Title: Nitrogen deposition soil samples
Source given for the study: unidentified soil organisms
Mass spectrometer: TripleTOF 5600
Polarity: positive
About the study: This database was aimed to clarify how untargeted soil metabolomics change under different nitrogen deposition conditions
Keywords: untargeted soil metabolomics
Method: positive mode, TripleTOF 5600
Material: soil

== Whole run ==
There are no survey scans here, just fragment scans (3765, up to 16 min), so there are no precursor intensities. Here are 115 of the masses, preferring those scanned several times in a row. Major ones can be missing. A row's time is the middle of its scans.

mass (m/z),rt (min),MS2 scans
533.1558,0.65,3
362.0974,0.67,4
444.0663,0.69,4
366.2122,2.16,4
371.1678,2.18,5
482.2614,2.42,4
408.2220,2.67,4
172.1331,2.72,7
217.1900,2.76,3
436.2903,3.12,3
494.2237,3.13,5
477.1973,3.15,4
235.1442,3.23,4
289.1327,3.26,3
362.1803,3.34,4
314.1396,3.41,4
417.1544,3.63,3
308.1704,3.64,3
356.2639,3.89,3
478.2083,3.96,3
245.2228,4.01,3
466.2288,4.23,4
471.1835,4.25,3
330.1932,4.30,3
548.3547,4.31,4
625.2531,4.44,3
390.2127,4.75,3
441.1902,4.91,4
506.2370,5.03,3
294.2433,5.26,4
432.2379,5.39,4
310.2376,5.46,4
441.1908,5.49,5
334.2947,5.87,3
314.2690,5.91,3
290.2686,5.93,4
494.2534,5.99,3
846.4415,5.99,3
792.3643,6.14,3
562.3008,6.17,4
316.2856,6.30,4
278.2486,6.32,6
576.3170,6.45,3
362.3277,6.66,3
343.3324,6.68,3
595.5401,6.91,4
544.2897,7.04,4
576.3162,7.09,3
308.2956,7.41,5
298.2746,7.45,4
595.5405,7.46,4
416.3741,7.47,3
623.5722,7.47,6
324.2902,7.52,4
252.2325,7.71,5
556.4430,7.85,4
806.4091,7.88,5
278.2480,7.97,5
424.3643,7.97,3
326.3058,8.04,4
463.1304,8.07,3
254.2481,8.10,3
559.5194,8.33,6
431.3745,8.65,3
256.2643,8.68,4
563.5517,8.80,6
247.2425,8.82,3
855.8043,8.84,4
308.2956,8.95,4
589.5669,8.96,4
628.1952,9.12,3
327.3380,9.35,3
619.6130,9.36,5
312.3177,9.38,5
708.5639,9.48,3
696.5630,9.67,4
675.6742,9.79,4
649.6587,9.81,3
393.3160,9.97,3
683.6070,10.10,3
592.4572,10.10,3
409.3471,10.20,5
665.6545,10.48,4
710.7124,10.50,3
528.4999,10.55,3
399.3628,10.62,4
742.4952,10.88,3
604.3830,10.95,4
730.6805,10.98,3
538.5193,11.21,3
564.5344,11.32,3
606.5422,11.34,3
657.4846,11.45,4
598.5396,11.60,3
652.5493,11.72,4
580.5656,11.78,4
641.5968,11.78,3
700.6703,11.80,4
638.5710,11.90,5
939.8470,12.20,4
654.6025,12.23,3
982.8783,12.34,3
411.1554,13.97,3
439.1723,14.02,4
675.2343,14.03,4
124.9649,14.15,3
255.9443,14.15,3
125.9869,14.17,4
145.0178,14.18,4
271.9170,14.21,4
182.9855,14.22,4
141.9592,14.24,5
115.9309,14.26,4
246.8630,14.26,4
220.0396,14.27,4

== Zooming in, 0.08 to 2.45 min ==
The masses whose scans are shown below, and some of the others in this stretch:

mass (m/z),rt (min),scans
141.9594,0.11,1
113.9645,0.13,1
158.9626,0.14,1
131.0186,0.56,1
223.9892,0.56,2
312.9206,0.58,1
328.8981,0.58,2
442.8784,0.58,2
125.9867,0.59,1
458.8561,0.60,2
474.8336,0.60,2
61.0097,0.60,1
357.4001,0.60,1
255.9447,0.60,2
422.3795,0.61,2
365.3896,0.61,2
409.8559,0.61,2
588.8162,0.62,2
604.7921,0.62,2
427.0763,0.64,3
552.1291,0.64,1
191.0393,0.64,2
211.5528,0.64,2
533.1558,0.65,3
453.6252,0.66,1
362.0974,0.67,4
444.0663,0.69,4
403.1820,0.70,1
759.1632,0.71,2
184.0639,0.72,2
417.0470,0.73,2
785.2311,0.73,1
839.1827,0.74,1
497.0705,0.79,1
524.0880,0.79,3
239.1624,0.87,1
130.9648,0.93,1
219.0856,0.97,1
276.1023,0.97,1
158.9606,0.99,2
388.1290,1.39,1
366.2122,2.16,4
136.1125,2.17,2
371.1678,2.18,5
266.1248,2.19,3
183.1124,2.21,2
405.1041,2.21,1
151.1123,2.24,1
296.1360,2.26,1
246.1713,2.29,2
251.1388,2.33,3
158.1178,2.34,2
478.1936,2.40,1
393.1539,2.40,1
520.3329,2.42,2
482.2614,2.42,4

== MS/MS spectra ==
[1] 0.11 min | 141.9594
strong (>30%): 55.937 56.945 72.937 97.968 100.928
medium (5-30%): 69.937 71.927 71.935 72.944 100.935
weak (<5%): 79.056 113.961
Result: Reads as inorganic or metal-containing ion. Confidence 0.80.

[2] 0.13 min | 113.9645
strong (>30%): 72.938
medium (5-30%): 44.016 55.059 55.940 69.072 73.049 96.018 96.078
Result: Unassigned.

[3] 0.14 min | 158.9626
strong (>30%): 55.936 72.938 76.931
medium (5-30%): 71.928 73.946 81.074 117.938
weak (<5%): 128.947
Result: Reads as salt cluster ion. Confidence 0.80.

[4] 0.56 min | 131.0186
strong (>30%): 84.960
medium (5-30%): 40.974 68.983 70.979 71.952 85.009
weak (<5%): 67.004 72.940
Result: Reads as inorganic or metal-containing ion. Confidence 0.80.

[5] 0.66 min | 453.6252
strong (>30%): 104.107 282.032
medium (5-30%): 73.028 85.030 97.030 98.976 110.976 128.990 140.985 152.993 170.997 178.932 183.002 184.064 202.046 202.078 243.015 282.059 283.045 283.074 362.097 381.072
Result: Low-mass fragments fit 104.107 C5H14NO+, 97.030 C5H5O2+, 85.030 C4H5O2+, 73.028 C3H5O2+. Possible markers: 104.107 (choline).

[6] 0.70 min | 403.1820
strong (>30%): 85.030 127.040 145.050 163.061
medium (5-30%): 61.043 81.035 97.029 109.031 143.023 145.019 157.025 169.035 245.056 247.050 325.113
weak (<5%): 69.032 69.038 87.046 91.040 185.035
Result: Best ion formula, uncertain: C15H31O12+. Confidence 0.57.
Peak formulas, by exact mass:
85.030 = C4H5O2+
97.029 = C5H5O2+
127.040 = C6H7O3+
145.050 = C6H9O4+
163.061 = C6H11O5+
169.035 = C4H9O7+
325.113 = C12H21O10+

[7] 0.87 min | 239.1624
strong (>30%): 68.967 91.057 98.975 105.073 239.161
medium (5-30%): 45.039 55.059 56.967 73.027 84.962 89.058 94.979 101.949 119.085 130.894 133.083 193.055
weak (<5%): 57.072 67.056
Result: Best ion formula, uncertain: C12H24NaO3+. This ion alone may not settle the call. Much of the strong signal is not assigned to this ion.

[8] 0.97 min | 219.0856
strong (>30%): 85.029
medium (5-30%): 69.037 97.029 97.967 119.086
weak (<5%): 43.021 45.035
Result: Best ion formula, uncertain: C9H15O6+. Confidence 0.51.
Peak formulas, by exact mass:
85.029 = C4H5O2+
97.029 = C5H5O2+

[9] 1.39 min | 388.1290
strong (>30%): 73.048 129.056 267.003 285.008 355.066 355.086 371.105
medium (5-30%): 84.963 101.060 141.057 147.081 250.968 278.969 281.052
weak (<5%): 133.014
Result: Reads as siloxane background ion. Confidence 0.95.

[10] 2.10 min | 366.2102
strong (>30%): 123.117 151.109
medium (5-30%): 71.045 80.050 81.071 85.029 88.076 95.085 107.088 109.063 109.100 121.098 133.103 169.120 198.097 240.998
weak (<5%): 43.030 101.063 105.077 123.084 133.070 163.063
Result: Low-mass fragments fit 123.117 C9H15+, 88.076 C4H10NO+, 85.029 C4H5O2+, 81.071 C6H9+, 80.050 C5H6N+.

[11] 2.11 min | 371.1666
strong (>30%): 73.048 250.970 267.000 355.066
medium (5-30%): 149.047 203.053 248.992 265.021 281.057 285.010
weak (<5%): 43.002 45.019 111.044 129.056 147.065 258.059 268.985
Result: Composition C16H28NaO8+; not identified further. This ion alone may not settle the call. Much of the strong signal is not assigned to this ion.

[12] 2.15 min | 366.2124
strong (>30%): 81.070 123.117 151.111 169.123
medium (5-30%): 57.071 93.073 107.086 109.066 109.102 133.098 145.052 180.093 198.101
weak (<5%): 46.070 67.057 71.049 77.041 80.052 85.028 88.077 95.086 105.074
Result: C16H32NO8+; most likely C16H28O8 as [M+NH4]+. No structure assigned. Confidence 0.93.
Peak formulas, by exact mass:
57.071 = C4H9+
81.070 = C6H9+
85.028 = C4H5O2+
107.086 = C8H11+
109.066 = C7H9O+
109.102 = C8H13+
123.117 = C9H15+
151.111 = C10H15O+
169.123 = C10H17O2+

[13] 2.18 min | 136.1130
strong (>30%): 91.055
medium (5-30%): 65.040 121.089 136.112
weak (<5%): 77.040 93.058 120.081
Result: Composition C9H14N+; not identified further. Confidence 1.00. Class: Benzene and substituted derivatives.
Peak formulas, by exact mass:
65.040 = C5H5+
91.055 = C7H7+
120.081 = C8H10N+
136.112 = C9H14N+ precursor

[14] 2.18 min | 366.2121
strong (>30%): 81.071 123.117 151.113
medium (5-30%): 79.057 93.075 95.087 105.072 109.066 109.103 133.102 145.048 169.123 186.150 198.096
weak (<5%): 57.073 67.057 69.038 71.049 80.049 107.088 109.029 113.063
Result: C16H32NO8+; most likely C16H28O8 as [M+NH4]+. No structure assigned. Confidence 0.92.
Peak formulas, by exact mass:
71.049 = C4H7O+
81.071 = C6H9+
95.087 = C7H11+
105.072 = C8H9+
109.066 = C7H9O+
109.103 = C8H13+
123.117 = C9H15+
133.102 = C10H13+
145.048 = C6H9O4+
151.113 = C10H15O+
169.123 = C10H17O2+
186.150 = C10H20NO2+
198.096 = C6H16NO6+

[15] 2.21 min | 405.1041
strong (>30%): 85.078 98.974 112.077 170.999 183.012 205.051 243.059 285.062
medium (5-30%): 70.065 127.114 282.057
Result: Low-mass fragments fit 112.077 C6H10NO+, 70.065 C4H8N+.

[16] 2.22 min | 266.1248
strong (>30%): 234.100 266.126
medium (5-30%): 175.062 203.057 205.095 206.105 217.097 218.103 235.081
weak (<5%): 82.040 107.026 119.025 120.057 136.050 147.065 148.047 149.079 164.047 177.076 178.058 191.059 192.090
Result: C11H16N5O3+; most likely C11H15N5O3 as [M+H]+. No structure assigned. Confidence 0.83.
Peak formulas, by exact mass:
136.050 = C6H6N3O+
175.062 = C8H7N4O+
203.057 = C9H7N4O2+
206.105 = C9H12N5O+
218.103 = C10H12N5O+
234.100 = C10H12N5O2+
235.081 = C10H11N4O3+
266.126 = C11H16N5O3+ precursor

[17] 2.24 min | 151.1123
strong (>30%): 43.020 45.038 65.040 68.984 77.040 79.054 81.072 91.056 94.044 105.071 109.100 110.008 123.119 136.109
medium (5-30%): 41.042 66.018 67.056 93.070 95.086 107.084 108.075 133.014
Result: Composition C10H15O+; not identified further. Much of the strong signal is not assigned to this ion.

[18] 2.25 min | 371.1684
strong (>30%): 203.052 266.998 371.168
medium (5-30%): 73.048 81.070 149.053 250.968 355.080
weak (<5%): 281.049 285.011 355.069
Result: Elutes with scan 12, and together they fit one molecule, C16H28O8, as [M+NH4]+ there and [M+Na]+ here. The ion is then C16H28NaO8+.
Peak formulas, by exact mass:
81.070 = C6H9+
203.052 = C6H12NaO6+
371.168 = C16H28NaO8+ precursor

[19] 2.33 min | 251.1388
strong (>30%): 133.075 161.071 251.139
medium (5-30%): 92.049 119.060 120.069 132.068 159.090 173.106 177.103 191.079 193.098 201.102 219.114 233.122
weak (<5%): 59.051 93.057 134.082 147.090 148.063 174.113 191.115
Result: Best ion formula, uncertain: C13H19N2O3+. Confidence 0.65.
Peak formulas, by exact mass:
92.049 = C6H6N+
119.060 = C7H7N2+
161.071 = C9H9N2O+
173.106 = C11H13N2+
177.103 = C10H13N2O+
193.098 = C10H13N2O2+
201.102 = C12H13N2O+
219.114 = C12H15N2O2+
251.139 = C13H19N2O3+ precursor

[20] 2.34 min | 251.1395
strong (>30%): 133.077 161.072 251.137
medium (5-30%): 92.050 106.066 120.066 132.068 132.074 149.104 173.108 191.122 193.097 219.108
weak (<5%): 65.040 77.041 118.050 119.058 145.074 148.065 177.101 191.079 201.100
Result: Best ion formula, uncertain: C13H19N2O3+. Confidence 0.65.
Peak formulas, by exact mass:
92.050 = C6H6N+
106.066 = C7H8N+
118.050 = C4H8NO3+
120.066 = C4H10NO3+
133.077 = C8H9N2+
161.072 = C9H9N2O+
173.108 = C11H13N2+
193.097 = C10H13N2O2+
251.137 = C13H19N2O3+ precursor

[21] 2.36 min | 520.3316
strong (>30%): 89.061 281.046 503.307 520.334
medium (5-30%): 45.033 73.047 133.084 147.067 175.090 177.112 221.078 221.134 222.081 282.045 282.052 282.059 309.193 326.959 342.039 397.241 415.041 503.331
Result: Best ion formula, uncertain: C22H50NO12+. Confidence 0.80.
Peak formulas, by exact mass:
45.033 = C2H5O+
89.061 = C4H9O2+
177.112 = C8H17O4+
221.134 = C17H17+
503.307 = C22H47O12+
520.334 = C22H50NO12+ precursor

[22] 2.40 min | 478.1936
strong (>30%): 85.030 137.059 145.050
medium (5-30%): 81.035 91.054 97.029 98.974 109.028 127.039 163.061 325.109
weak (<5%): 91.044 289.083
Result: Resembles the [M+NH4]+ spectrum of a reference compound (C=CCc1ccc(OC2OC(COC3OC(CO)C(O)C(O)C3O)C(O)C(O)C2O)c(O)c1, m/z 492.2076); the precursor differs by -CH2. Ion C20H32NO12+, neutral C20H28O12. Most simply one CH2 fewer (demethylated form or lower homolog), position undetermined. The scaffold is a hypothesis.
Peak formulas, by exact mass:
81.035 = C5H5O+
85.030 = C4H5O2+
91.054 = C7H7+
97.029 = C5H5O2+
109.028 = C6H5O2+
127.039 = C6H7O3+
137.059 = C8H9O2+
145.050 = C6H9O4+
163.061 = C6H11O5+

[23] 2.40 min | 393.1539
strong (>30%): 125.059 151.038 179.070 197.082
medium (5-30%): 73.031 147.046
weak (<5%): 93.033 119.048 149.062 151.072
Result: Composition C20H25O8+; not identified further. Confidence 0.98. Class: Organooxygen compounds.
Peak formulas, by exact mass:
93.033 = C6H5O+
125.059 = C7H9O2+
151.038 = C8H7O3+
179.070 = C10H11O3+
197.082 = C10H13O4+

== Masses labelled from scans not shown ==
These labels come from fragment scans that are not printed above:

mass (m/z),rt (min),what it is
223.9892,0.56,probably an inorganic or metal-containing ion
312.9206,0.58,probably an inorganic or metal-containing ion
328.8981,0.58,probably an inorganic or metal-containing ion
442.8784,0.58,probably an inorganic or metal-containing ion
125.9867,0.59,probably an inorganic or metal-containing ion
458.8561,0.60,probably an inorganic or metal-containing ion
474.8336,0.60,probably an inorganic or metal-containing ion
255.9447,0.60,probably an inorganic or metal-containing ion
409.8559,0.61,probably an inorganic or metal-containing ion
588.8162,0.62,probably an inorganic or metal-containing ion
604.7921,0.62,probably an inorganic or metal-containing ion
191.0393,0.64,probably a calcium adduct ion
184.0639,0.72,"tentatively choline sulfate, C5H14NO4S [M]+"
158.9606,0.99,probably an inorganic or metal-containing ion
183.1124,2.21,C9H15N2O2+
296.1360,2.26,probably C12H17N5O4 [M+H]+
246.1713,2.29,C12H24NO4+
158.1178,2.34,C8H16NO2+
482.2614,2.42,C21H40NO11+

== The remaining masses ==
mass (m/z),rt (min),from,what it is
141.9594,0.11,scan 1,probably an inorganic or metal-containing ion
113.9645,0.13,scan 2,no label
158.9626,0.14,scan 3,probably a salt cluster ion
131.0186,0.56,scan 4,probably an inorganic or metal-containing ion
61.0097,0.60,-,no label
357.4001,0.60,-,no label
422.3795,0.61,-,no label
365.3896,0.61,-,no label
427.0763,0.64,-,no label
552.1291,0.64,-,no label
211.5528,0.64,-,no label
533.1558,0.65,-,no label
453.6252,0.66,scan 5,no label
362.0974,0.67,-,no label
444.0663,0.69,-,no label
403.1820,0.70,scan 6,tentatively C15H31O12+
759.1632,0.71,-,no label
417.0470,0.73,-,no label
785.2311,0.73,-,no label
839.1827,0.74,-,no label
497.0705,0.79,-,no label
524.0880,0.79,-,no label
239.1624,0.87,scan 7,tentatively C12H24NaO3+ (the spectrum may be mixed)
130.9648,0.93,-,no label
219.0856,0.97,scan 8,tentatively C9H15O6+
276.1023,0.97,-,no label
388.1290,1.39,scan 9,probably a siloxane background ion
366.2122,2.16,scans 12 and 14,probably C16H28O8 [M+NH4]+
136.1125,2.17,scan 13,C9H14N+
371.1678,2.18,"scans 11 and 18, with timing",probably [M+Na]+ of the molecule that gives 366.2122 (C16H28O8)
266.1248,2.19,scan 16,probably C11H15N5O3 [M+H]+
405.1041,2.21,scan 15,no label
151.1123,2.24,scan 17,probably C10H15O+ (the spectrum may be mixed)
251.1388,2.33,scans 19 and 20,tentatively C13H19N2O3+
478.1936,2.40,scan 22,probably C20H28O12 [M+NH4]+
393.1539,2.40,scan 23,C20H25O8+
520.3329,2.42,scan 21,tentatively C22H50NO12+

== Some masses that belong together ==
- At 2.16 min, 2 masses probably come from one molecule, C16H28O8: 366.2122 [M+NH4]+ and 371.1678 [M+Na]+.